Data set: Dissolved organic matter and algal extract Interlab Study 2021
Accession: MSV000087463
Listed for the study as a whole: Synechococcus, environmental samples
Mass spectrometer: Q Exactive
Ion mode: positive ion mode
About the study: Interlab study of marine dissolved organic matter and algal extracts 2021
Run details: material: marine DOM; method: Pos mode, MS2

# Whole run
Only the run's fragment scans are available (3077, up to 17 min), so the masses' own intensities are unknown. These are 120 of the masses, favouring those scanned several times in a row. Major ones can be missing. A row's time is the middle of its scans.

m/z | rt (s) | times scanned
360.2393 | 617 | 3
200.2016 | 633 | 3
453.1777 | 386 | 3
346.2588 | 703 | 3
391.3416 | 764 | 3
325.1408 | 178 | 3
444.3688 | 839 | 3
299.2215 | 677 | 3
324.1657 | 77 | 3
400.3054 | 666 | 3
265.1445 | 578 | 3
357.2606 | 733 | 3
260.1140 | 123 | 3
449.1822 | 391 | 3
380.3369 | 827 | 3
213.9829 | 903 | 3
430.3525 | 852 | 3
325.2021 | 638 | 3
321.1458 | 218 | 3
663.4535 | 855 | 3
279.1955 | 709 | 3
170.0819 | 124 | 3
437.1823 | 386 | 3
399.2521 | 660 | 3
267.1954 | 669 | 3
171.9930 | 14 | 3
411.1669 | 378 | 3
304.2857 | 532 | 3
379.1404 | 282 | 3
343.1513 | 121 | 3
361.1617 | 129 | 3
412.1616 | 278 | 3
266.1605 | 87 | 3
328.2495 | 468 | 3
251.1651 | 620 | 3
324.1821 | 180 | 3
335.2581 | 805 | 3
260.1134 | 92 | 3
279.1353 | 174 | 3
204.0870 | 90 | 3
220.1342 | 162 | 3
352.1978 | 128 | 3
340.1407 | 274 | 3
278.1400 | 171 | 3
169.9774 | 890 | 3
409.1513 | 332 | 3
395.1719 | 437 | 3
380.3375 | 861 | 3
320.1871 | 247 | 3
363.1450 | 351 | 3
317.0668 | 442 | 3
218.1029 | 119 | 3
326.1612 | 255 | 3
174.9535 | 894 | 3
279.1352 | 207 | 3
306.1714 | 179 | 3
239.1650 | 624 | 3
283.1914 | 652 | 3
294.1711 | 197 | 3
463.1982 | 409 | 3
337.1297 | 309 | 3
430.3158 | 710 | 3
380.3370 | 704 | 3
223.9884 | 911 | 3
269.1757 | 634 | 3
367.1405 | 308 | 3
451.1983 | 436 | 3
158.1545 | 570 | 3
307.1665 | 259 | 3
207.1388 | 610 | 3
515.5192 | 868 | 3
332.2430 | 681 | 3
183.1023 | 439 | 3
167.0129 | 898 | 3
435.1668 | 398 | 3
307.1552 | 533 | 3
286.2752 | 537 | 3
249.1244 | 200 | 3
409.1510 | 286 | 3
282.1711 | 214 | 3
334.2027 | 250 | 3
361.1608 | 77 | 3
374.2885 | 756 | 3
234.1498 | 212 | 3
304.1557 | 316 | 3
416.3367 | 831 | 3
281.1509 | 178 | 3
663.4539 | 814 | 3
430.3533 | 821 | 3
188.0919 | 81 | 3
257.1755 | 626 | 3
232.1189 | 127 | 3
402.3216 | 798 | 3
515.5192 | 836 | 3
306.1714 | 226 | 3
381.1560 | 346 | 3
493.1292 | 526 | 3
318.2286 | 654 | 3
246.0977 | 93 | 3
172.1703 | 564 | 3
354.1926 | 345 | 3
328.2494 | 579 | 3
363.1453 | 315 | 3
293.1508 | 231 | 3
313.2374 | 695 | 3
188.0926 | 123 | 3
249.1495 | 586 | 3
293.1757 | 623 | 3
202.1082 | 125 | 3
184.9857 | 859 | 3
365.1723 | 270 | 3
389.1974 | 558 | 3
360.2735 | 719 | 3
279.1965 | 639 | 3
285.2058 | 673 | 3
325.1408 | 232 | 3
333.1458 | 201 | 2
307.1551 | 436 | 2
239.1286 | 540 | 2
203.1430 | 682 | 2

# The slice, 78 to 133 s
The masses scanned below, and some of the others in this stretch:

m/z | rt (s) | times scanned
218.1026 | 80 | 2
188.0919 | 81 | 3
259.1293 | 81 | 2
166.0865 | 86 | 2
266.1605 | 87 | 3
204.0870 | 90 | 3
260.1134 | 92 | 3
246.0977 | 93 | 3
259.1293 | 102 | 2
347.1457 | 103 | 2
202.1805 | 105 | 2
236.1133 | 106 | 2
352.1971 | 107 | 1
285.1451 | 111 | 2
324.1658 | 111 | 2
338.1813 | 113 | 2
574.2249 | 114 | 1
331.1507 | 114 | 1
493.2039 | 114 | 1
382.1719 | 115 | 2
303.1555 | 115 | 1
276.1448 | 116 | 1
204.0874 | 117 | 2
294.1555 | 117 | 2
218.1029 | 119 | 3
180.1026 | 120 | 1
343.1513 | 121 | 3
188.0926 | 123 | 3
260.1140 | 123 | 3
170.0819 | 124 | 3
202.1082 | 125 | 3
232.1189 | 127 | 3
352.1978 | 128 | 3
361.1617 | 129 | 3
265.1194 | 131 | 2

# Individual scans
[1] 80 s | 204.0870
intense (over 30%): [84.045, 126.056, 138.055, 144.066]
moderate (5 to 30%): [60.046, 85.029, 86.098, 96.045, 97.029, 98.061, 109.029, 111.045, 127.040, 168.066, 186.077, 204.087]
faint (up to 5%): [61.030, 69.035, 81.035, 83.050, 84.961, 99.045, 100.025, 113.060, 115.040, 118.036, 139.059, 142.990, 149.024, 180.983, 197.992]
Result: Composition C8H14NO5+; not identified further. (p = 1.00).
Annotated peaks:
  60.046: C2H6NO+ (C6H8O4 lost)
  83.050: C5H7O+ (C3H7NO4 lost)
  84.045: C4H6NO+ (C4H8O4 lost)
  85.029: C4H5O2+ (C4H9NO3 lost)
  86.098: C5H12N+ (C3H2O5 lost)
  96.045: C5H6NO+ (C3H8O4 lost)
  97.029: C5H5O2+ (C3H9NO3 lost)
  98.061: C5H8NO+ (C3H6O4 lost)
  99.045: C5H7O2+ (C3H7NO3 lost)
  109.029: C6H5O2+
  111.045: C6H7O2+ (C2H7NO3 lost)
  115.040: C5H7O3+ (C3H7NO2 lost)
  126.056: C6H8NO2+ (C2H6O3 lost)
  127.040: C6H7O3+ (C2H7NO2 lost)
  138.055: C7H8NO2+
  144.066: C6H10NO3+ (C2H4O2 lost)
  168.066: C8H10NO3+ (2 H2O lost)
  186.077: C8H12NO4+ (H2O lost)
  204.087: C8H14NO5+ (precursor)

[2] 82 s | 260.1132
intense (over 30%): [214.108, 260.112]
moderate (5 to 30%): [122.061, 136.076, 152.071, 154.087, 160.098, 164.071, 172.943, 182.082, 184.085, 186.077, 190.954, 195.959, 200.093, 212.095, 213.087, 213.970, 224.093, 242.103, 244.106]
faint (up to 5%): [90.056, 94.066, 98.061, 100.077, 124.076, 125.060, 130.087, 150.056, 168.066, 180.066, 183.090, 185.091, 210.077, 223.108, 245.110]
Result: Neutral losses: H2O to 242.103, 2 H2O to 224.093, CH2O2 to 214.108, C2H4O2 to 200.093. Fragments with one fitting formula: 100.077 C5H10NO+, 98.061 C5H8NO+, 94.066 C6H8N+, 90.056 C3H8NO2+. Formula: undetermined. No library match.

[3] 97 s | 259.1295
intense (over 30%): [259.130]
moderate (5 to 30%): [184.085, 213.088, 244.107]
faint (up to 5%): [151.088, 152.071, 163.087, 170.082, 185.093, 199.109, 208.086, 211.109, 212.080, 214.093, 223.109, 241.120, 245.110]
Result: C11H19N2O5+; most likely C11H18N2O5 as [M+H]+. No structure assigned. (p = 1.00).
Structure candidates for C11H18N2O5 [M+H]+, most likely first:
  aplysiapalythine C, CN=C1CC(O)(CO)CC(NCC(=O)O)=C1OC 0.29
  COC1=C(NC=C(O)CO)CC(O)(CO)CC1=N (in silico) 0.06
  none of these 0.65
Annotated peaks:
  151.088: C8H11N2O+ (C3H8O4 lost)
  170.082: C8H12NO3+ (C3H7NO2 lost)
  184.085: C8H12N2O3+•
  185.093: C8H13N2O3+ (C3H6O2 lost)
  199.109: C9H15N2O3+ (C2H4O2 lost)
  211.109: C10H15N2O3+ (CH4O2 lost)
  212.080: C9H12N2O4+•
  213.088: C9H13N2O4+ (C2H6O lost)
  223.109: C11H15N2O3+ (2 H2O lost)
  241.120: C11H17N2O4+ (H2O lost)
  244.107: C10H16N2O5+•
  259.130: C11H19N2O5+ (precursor)

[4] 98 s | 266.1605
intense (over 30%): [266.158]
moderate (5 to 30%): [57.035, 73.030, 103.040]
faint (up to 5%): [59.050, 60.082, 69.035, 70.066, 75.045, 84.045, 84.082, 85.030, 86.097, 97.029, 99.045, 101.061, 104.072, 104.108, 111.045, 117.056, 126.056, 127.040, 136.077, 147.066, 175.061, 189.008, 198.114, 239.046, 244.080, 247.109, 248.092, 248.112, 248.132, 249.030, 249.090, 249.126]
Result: Neutral losses: C6H10O5 to 104.108, C6H12O6 to 86.097. Ranked ion formulas (unconfirmed): C11H24NO6+ 0.73. Assuming C11H24NO6+: fragments: 198.114 C10H16NO3+, 147.066 C6H11O4+, 127.040 C6H7O3+, 117.056 C5H9O3+, 111.045 C6H7O2+, 103.040 C4H7O3+, 101.061 C5H9O2+, 99.045 C5H7O2+, 97.029 C5H5O2+, 85.030 C4H5O2+, 75.045 C3H7O2+, 73.030 C3H5O2+, 69.035 C4H5O+, 59.050 C3H7O+, 57.035 C3H5O+. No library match.

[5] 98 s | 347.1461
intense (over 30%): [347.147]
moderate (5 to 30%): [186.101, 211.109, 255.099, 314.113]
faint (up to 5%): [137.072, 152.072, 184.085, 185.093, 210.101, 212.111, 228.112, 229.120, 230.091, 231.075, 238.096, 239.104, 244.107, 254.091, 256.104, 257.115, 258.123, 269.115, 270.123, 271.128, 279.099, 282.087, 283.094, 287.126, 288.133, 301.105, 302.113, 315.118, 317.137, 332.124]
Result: C14H23N2O8+; most likely C14H22N2O8 as [M+H]+. No structure assigned. (p = 0.97). Class: Carboxylic acids and derivatives.
Annotated peaks:
  137.072: C7H9N2O+
  152.072: C8H10NO2+ (C6H13NO6 lost)
  185.093: C8H13N2O3+ (C6H10O5 lost)
  211.109: C10H15N2O3+ (C4H8O5 lost)
  229.120: C10H17N2O4+ (C4H6O4 lost)
  230.091: C9H14N2O5+•
  238.096: C11H14N2O4+•
  239.104: C11H15N2O4+ (C3H8O4 lost)
  244.107: C10H16N2O5+•
  254.091: C11H14N2O5+•
  255.099: C11H15N2O5+ (C3H8O3 lost)
  257.115: C11H17N2O5+ (C3H6O3 lost)
  269.115: C12H17N2O5+ (C2H6O3 lost)
  270.123: C12H18N2O5+•
  279.099: C13H15N2O5+
  282.087: C12H14N2O6+•
  283.094: C12H15N2O6+
  287.126: C12H19N2O6+ (C2H4O2 lost)
  288.133: C12H20N2O6+•
  301.105: C12H17N2O7+ (C2H6O lost)
  314.113: C13H18N2O7+•
  317.137: C13H21N2O7+ (CH2O lost)
  332.124: C13H20N2O8+•
  347.147: C14H23N2O8+ (precursor)

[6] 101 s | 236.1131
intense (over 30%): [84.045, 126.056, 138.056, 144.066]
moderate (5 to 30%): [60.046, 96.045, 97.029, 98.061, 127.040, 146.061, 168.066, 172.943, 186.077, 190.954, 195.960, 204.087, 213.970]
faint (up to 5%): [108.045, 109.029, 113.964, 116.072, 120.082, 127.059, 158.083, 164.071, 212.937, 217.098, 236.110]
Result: [M+H]+ of C9H17NO6; probably Methyl 2-acetamido-2-deoxy-glucopyranoside, COC1OC(CO)C(O)C(O)C1NC(C)=O or a near isomer. (p = 0.82).
Structure candidates for C9H17NO6 [M+H]+, most likely first:
  Methyl 2-acetamido-2-deoxy-glucopyranoside, COC1OC(CO)C(O)C(O)C1NC(C)=O 0.14
  COC1OC(CO)C(O)C(NC(C)=O)C1O 0.04
  COC1OC(C(O)CO)C(O)C1NC(C)=O 0.03
  none of these 0.79
Annotated peaks:
  60.046: C2H6NO+ (C7H12O5 lost)
  84.045: C4H6NO+ (C5H12O5 lost)
  96.045: C5H6NO+
  97.029: C5H5O2+
  98.061: C5H8NO+ (C4H10O5 lost)
  116.072: C5H10NO2+ (C4H8O4 lost)
  126.056: C6H8NO2+
  127.040: C6H7O3+
  138.056: C7H8NO2+
  144.066: C6H10NO3+ (C3H8O3 lost)
  146.061: C9H8NO+
  164.071: C9H10NO2+
  168.066: C8H10NO3+
  186.077: C8H12NO4+
  204.087: C8H14NO5+ (CH4O lost)

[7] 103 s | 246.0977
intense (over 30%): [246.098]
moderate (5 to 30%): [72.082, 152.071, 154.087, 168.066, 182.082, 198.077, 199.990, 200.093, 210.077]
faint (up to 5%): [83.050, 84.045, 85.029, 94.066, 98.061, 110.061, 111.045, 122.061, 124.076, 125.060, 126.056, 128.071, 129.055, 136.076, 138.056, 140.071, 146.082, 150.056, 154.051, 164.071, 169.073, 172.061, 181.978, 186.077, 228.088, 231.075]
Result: [M+H]+ of C10H15NO6; a weak lead is Mycosporine glycine, COC1=C(NCC(=O)O)CC(O)(CO)CC1=O or something close to it. (p = 0.50).
Structure candidates for C10H15NO6 [M+H]+, most likely first:
  Mycosporine glycine, COC1=C(NCC(=O)O)CC(O)(CO)CC1=O 0.27
  O=C(O)CCC(C(=O)O)N1CCCC1C(=O)O 0.03
  none of these 0.70
Annotated peaks:
  72.082: C4H10N+ (C6H6O6 lost)
  83.050: C5H7O+ (C5H9NO5 lost)
  84.045: C4H6NO+ (C6H10O5 lost)
  85.029: C4H5O2+ (C6H11NO4 lost)
  94.066: C6H8N+ (C4H8O6 lost)
  98.061: C5H8NO+ (C5H8O5 lost)
  110.061: C6H8NO+ (C4H8O5 lost)
  111.045: C6H7O2+ (C4H9NO4 lost)
  122.061: C7H8NO+ (C3H8O5 lost)
  124.076: C7H10NO+ (C3H6O5 lost)
  125.060: C7H9O2+ (C3H7NO4 lost)
  126.056: C6H8NO2+ (C4H8O4 lost)
  128.071: C6H10NO2+ (C4H6O4 lost)
  129.055: C6H9O3+ (C4H7NO3 lost)
  136.076: C8H10NO+ (C2H6O5 lost)
  138.056: C7H8NO2+ (C3H8O4 lost)
  140.071: C7H10NO2+ (C3H6O4 lost)
  146.082: C6H12NO3+ (C4H4O3 lost)
  150.056: C8H8NO2+
  152.071: C8H10NO2+ (C2H6O4 lost)
  154.051: C7H8NO3+ (C3H8O3 lost)
  154.087: C8H12NO2+ (C2H4O4 lost)
  164.071: C9H10NO2+
  168.066: C8H10NO3+ (C2H6O3 lost)
  172.061: C7H10NO4+ (C3H6O2 lost)
  182.082: C9H12NO3+ (CH2O2 + H2O lost)
  186.077: C8H12NO4+ (C2H4O2 lost)
  198.077: C9H12NO4+ (CH4O2 lost)
  200.093: C9H14NO4+ (CH2O2 lost)
  210.077: C10H12NO4+ (2 H2O lost)
  228.088: C10H14NO5+ (H2O lost)
  231.075: C9H13NO6+•
  246.098: C10H16NO6+ (precursor)

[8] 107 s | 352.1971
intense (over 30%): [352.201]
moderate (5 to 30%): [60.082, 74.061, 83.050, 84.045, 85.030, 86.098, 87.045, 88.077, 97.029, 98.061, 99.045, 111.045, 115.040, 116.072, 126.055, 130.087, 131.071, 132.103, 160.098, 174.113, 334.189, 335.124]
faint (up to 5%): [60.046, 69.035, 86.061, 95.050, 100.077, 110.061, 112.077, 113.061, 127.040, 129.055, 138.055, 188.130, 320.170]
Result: Composition C15H30NO8+; not identified further. (p = 0.97). Class: Organooxygen compounds. A better scan would help confirm this.
Annotated peaks:
  60.046: C2H6NO+
  60.082: C3H10N+
  69.035: C4H5O+
  74.061: C3H8NO+
  83.050: C5H7O+
  84.045: C4H6NO+
  85.030: C4H5O2+
  86.061: C4H8NO+
  86.098: C5H12N+
  87.045: C4H7O2+
  88.077: C4H10NO+
  95.050: C6H7O+
  97.029: C5H5O2+
  98.061: C5H8NO+
  99.045: C5H7O2+
  100.077: C5H10NO+
  110.061: C6H8NO+
  111.045: C6H7O2+
  112.077: C6H10NO+
  113.061: C6H9O2+
  115.040: C5H7O3+
  116.072: C5H10NO2+
  126.055: C6H8NO2+
  127.040: C6H7O3+
  129.055: C6H9O3+
  130.087: C6H12NO2+
  131.071: C6H11O3+
  132.103: C6H14NO2+
  138.055: C7H8NO2+
  160.098: C7H14NO3+ (C8H16O5 lost)
  174.113: C8H16NO3+ (C7H14O5 lost)
  188.130: C9H18NO3+ (C6H12O5 lost)
  334.189: C15H28NO7+ (H2O lost)
  352.201: C15H30NO8+ (precursor)

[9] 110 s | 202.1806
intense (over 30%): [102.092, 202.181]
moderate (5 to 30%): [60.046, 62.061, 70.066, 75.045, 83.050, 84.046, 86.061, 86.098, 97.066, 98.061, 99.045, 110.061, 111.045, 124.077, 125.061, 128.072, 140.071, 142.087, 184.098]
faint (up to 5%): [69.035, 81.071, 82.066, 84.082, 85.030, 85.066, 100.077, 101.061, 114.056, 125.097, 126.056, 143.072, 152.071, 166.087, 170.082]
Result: Composition C11H24NO2+; not identified further. (p = 0.98).
Annotated peaks:
  60.046: C2H6NO+ (C9H18O lost)
  62.061: C2H8NO+ (C9H16O lost)
  69.035: C4H5O+
  70.066: C4H8N+ (C7H16O2 lost)
  75.045: C3H7O2+ (C8H17N lost)
  81.071: C6H9+
  82.066: C5H8N+
  83.050: C5H7O+
  84.046: C4H6NO+
  84.082: C5H10N+ (C6H14O2 lost)
  85.030: C4H5O2+
  85.066: C5H9O+ (C6H15NO lost)
  86.061: C4H8NO+ (C7H16O lost)
  86.098: C5H12N+ (C6H12O2 lost)
  97.066: C6H9O+
  98.061: C5H8NO+
  99.045: C5H7O2+
  100.077: C5H10NO+ (C6H14O lost)
  101.061: C5H9O2+ (C6H15N lost)
  102.092: C5H12NO+ (C6H12O lost)
  125.097: C8H13O+
  202.181: C11H24NO2+ (precursor)

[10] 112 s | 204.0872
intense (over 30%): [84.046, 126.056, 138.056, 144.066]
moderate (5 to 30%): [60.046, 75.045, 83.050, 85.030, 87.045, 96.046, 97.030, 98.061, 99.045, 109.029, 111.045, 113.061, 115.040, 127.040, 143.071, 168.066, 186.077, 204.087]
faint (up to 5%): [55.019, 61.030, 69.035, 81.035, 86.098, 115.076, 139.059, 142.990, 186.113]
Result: Composition C8H14NO5+; not identified further. Possibly formed in the source. (p = 1.00).
Annotated peaks:
  60.046: C2H6NO+ (C6H8O4 lost)
  69.035: C4H5O+ (C4H9NO4 lost)
  75.045: C3H7O2+ (C5H7NO3 lost)
  81.035: C5H5O+ (C3H9NO4 lost)
  83.050: C5H7O+ (C3H7NO4 lost)
  84.046: C4H6NO+ (C4H8O4 lost)
  85.030: C4H5O2+ (C4H9NO3 lost)
  87.045: C4H7O2+ (C4H7NO3 lost)
  96.046: C5H6NO+ (C3H8O4 lost)
  97.030: C5H5O2+ (C3H9NO3 lost)
  98.061: C5H8NO+ (C3H6O4 lost)
  99.045: C5H7O2+ (C3H7NO3 lost)
  109.029: C6H5O2+
  111.045: C6H7O2+ (C2H7NO3 lost)
  113.061: C6H9O2+ (C2H5NO3 lost)
  115.040: C5H7O3+ (C3H7NO2 lost)
  126.056: C6H8NO2+ (C2H6O3 lost)
  127.040: C6H7O3+ (C2H7NO2 lost)
  138.056: C7H8NO2+
  143.071: C7H11O3+ (CH3NO2 lost)
  144.066: C6H10NO3+ (C2H4O2 lost)
  168.066: C8H10NO3+ (2 H2O lost)
  186.077: C8H12NO4+ (H2O lost)
  204.087: C8H14NO5+ (precursor)

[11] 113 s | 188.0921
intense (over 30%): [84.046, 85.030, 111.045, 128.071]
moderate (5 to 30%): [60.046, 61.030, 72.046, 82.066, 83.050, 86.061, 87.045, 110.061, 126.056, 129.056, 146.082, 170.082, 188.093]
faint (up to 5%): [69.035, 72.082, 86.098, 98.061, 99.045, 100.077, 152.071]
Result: Composition C8H14NO4+; not identified further. (p = 1.00).
Annotated peaks:
  60.046: C2H6NO+ (C6H8O3 lost)
  61.030: C2H5O2+ (C6H9NO2 lost)
  72.046: C3H6NO+ (C5H8O3 lost)
  82.066: C5H8N+ (C3H6O4 lost)
  83.050: C5H7O+ (C3H7NO3 lost)
  84.046: C4H6NO+ (C4H8O3 lost)
  85.030: C4H5O2+ (C4H9NO2 lost)
  86.061: C4H8NO+ (C4H6O3 lost)
  87.045: C4H7O2+ (C4H7NO2 lost)
  110.061: C6H8NO+ (C2H6O3 lost)
  111.045: C6H7O2+ (C2H7NO2 lost)
  126.056: C6H8NO2+ (C2H6O2 lost)
  128.071: C6H10NO2+ (C2H4O2 lost)
  129.056: C6H9O3+ (C2H5NO lost)
  146.082: C6H12NO3+ (C2H2O lost)
  170.082: C8H12NO3+ (H2O lost)
  188.093: C8H14NO4+ (precursor)

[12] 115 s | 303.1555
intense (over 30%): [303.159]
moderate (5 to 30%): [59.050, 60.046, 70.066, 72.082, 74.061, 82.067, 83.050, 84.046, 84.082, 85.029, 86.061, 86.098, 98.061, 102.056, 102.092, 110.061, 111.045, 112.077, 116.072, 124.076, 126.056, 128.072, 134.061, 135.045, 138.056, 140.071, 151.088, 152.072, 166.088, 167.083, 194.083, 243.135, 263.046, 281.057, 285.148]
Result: Ion formula probably C13H23N2O6+. (p = 0.72).
Annotated peaks:
  59.050: C3H7O+
  60.046: C2H6NO+
  70.066: C4H8N+
  72.082: C4H10N+
  74.061: C3H8NO+
  82.067: C5H8N+
  83.050: C5H7O+
  84.046: C4H6NO+
  84.082: C5H10N+
  85.029: C4H5O2+
  86.061: C4H8NO+
  86.098: C5H12N+
  98.061: C5H8NO+
  102.056: C4H8NO2+
  102.092: C5H12NO+
  110.061: C6H8NO+ (C7H15NO5 lost)
  111.045: C6H7O2+ (C7H16N2O4 lost)
  112.077: C6H10NO+ (C7H13NO5 lost)
  116.072: C5H10NO2+ (C8H13NO4 lost)
  124.076: C7H10NO+ (C6H13NO5 lost)
  126.056: C6H8NO2+ (C7H15NO4 lost)
  128.072: C6H10NO2+ (C7H13NO4 lost)
  134.061: C8H8NO+
  135.045: C8H7O2+
  138.056: C7H8NO2+ (C6H15NO4 lost)
  140.071: C7H10NO2+ (C6H13NO4 lost)
  151.088: C8H11N2O+ (C5H12O5 lost)
  152.072: C8H10NO2+ (C5H13NO4 lost)
  166.088: C9H12NO2+ (C4H11NO4 lost)
  167.083: C8H11N2O2+ (C5H12O4 lost)
  194.083: C10H12NO3+
  243.135: C11H19N2O4+ (C2H4O2 lost)
  285.148: C13H21N2O5+ (H2O lost)
  303.159: C13H23N2O6+ (precursor)

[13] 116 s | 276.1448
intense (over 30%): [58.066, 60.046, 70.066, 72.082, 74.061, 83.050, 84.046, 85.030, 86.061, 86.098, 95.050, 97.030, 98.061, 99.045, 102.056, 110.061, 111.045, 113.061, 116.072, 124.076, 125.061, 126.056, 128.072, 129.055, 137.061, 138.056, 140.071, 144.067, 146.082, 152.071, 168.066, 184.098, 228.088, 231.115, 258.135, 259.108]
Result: Ion formula probably C12H22NO6+. (p = 0.81).
Annotated peaks:
  58.066: C3H8N+
  60.046: C2H6NO+
  70.066: C4H8N+
  72.082: C4H10N+
  74.061: C3H8NO+
  83.050: C5H7O+ (C7H15NO5 lost)
  84.046: C4H6NO+ (C8H16O5 lost)
  85.030: C4H5O2+ (C8H17NO4 lost)
  86.061: C4H8NO+ (C8H14O5 lost)
  86.098: C5H12N+ (C7H10O6 lost)
  95.050: C6H7O+ (C6H15NO5 lost)
  97.030: C5H5O2+ (C7H17NO4 lost)
  98.061: C5H8NO+ (C7H14O5 lost)
  99.045: C5H7O2+ (C7H15NO4 lost)
  102.056: C4H8NO2+ (C8H14O4 lost)
  110.061: C6H8NO+ (C6H14O5 lost)
  111.045: C6H7O2+ (C6H15NO4 lost)
  113.061: C6H9O2+ (C6H13NO4 lost)
  116.072: C5H10NO2+ (C7H12O4 lost)
  124.076: C7H10NO+ (C5H12O5 lost)
  125.061: C7H9O2+ (C5H13NO4 lost)
  126.056: C6H8NO2+ (C6H14O4 lost)
  128.072: C6H10NO2+ (C6H12O4 lost)
  129.055: C6H9O3+ (C6H13NO3 lost)
  137.061: C8H9O2+
  138.056: C7H8NO2+
  140.071: C7H10NO2+ (C5H12O4 lost)
  144.067: C6H10NO3+ (C6H12O3 lost)
  146.082: C6H12NO3+ (C6H10O3 lost)
  184.098: C9H14NO3+ (C3H8O3 lost)
  228.088: C10H14NO5+
  258.135: C12H20NO5+ (H2O lost)

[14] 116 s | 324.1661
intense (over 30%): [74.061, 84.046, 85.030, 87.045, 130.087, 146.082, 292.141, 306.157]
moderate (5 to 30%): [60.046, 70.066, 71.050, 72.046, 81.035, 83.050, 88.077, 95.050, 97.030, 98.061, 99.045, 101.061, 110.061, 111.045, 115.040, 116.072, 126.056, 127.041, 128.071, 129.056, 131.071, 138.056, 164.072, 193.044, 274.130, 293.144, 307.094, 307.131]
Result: Composition C13H26NO8+; not identified further. (p = 0.99).
Annotated peaks:
  60.046: C2H6NO+
  70.066: C4H8N+
  71.050: C4H7O+
  72.046: C3H6NO+
  74.061: C3H8NO+
  81.035: C5H5O+
  83.050: C5H7O+
  84.046: C4H6NO+
  85.030: C4H5O2+
  87.045: C4H7O2+
  88.077: C4H10NO+
  95.050: C6H7O+
  97.030: C5H5O2+
  98.061: C5H8NO+
  99.045: C5H7O2+
  101.061: C5H9O2+
  110.061: C6H8NO+
  111.045: C6H7O2+
  115.040: C5H7O3+
  116.072: C5H10NO2+
  126.056: C6H8NO2+
  127.041: C6H7O3+
  128.071: C6H10NO2+ (C7H16O6 lost)
  129.056: C6H9O3+ (C7H17NO5 lost)
  130.087: C6H12NO2+ (C7H14O6 lost)
  131.071: C6H11O3+ (C7H15NO5 lost)
  138.056: C7H8NO2+
  146.082: C6H12NO3+ (C7H14O5 lost)
  164.072: C9H10NO2+
  274.130: C12H20NO6+
  292.141: C12H22NO7+ (CH4O lost)
  306.157: C13H24NO7+ (H2O lost)

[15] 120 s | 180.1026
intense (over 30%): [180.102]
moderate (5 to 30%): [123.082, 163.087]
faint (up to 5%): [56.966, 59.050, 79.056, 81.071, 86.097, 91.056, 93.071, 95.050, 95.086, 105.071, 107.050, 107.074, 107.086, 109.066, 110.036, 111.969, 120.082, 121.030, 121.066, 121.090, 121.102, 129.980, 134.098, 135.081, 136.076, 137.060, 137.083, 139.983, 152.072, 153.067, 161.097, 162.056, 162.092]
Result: C10H14NO2+; most likely C10H13NO2 as [M+H]+. No structure assigned. (p = 0.73).
Structure candidates for C10H13NO2 [M+H]+, most likely first:
  XMC, CNC(=O)Oc1cc(C)cc(C)c1 0.06
  CC12C=CC(O)C(C)(O1)C(C#N)C2 0.05
  CC12C=CC(O)C(C)(CC1C#N)O2 0.04
  none of these 0.85
Annotated peaks:
  59.050: C3H7O+ (C7H7NO lost)
  79.056: C6H7+ (C4H7NO2 lost)
  81.071: C6H9+ (C4H5NO2 lost)
  91.056: C7H7+ (C3H7NO2 lost)
  93.071: C7H9+ (C3H5NO2 lost)
  95.050: C6H7O+ (C4H7NO lost)
  95.086: C7H11+ (C3H3NO2 lost)
  105.071: C8H9+ (C2H5NO2 lost)
  107.050: C7H7O+ (C3H7NO lost)
  107.074: C7H9N+•
  107.086: C8H11+ (C2H3NO2 lost)
  109.066: C7H9O+ (C3H5NO lost)
  120.082: C8H10N+ (C2H4O2 lost)
  121.030: C7H5O2+ (C3H9N lost)
  121.066: C8H9O+ (C2H5NO lost)
  134.098: C9H12N+ (CH2O2 lost)
  136.076: C8H10NO+ (C2H4O lost)
  152.072: C8H10NO2+ (C2H4 lost)
  180.102: C10H14NO2+ (precursor)

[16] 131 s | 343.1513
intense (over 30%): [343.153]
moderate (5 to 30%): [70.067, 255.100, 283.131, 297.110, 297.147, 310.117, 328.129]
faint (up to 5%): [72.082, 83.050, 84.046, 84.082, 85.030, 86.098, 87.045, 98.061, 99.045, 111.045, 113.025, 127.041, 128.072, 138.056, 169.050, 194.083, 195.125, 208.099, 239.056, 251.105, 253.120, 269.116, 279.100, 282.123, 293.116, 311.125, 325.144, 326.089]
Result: C15H23N2O7+; most likely C15H22N2O7 as [M+H]+. No structure assigned. A better scan would help confirm this. (p = 0.76).
Annotated peaks:
  70.067: C4H8N+
  72.082: C4H10N+
  83.050: C5H7O+
  84.046: C4H6NO+
  84.082: C5H10N+
  85.030: C4H5O2+
  86.098: C5H12N+
  87.045: C4H7O2+
  98.061: C5H8NO+
  99.045: C5H7O2+
  111.045: C6H7O2+
  113.025: C5H5O3+
  127.041: C6H7O3+
  128.072: C6H10NO2+
  138.056: C7H8NO2+
  169.050: C8H9O4+ (C7H14N2O3 lost)
  194.083: C10H12NO3+ (C5H11NO4 lost)
  195.125: C8H19O5+ (C7H4N2O2 lost)
  208.099: C11H14NO3+ (C4H9NO4 lost)
  239.056: C11H11O6+ (C4H12N2O lost)
  251.105: C12H15N2O4+ (C3H8O3 lost)
  253.120: C12H17N2O4+ (C3H6O3 lost)
  255.100: C11H15N2O5+ (C4H8O2 lost)
  269.116: C12H17N2O5+ (C3H6O2 lost)
  279.100: C13H15N2O5+
  282.123: C13H18N2O5+•
  283.131: C13H19N2O5+ (C2H4O2 lost)
  293.116: C14H17N2O5+
  297.110: C13H17N2O6+ (C2H6O lost)
  297.147: C14H21N2O5+ (CH2O2 lost)
  310.117: C14H18N2O6+•
  325.144: C15H21N2O6+ (H2O lost)
  328.129: C14H20N2O7+•
  343.153: C15H23N2O7+ (precursor)

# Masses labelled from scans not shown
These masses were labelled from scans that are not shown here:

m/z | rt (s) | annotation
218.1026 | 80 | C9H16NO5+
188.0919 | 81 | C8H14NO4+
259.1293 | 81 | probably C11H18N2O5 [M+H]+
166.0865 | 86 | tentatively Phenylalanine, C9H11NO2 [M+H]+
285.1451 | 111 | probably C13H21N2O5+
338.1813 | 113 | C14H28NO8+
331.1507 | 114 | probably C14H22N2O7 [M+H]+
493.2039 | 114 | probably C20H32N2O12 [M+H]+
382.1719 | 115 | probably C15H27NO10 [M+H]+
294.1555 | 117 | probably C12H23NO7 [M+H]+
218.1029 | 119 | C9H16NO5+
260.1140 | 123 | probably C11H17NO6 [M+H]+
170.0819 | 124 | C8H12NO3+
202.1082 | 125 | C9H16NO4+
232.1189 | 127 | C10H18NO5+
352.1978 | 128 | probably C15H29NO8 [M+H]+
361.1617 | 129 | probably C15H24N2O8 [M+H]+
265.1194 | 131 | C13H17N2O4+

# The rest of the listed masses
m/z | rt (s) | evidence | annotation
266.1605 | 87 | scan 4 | unassigned
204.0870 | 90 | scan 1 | C8H14NO5+
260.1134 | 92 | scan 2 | unassigned
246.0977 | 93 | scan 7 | tentatively Mycosporine glycine or an isomer, C10H15NO6 [M+H]+
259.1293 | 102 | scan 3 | probably C11H18N2O5 [M+H]+
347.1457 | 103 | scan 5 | probably C14H22N2O8 [M+H]+
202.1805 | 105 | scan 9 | C11H24NO2+
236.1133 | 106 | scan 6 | likely Methyl 2-acetamido-2-deoxy-glucopyranoside or an isomer, C9H17NO6 [M+H]+
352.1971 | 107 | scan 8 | probably C15H30NO8+
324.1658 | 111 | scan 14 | C13H26NO8+
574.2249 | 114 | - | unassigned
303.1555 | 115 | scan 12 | tentatively C13H23N2O6+
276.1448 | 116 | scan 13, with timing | probably [M+H-H2O]+ of the molecule that gives 294.1555 (C12H23NO7)
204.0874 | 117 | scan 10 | C8H14NO5+
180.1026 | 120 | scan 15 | probably C10H13NO2 [M+H]+
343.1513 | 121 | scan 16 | probably C15H22N2O7 [M+H]+
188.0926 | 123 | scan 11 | C8H14NO4+

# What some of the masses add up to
- At 117 s, 2 masses probably come from one molecule, C12H23NO7: 294.1555 [M+H]+ and 276.1448 [M+H-H2O]+.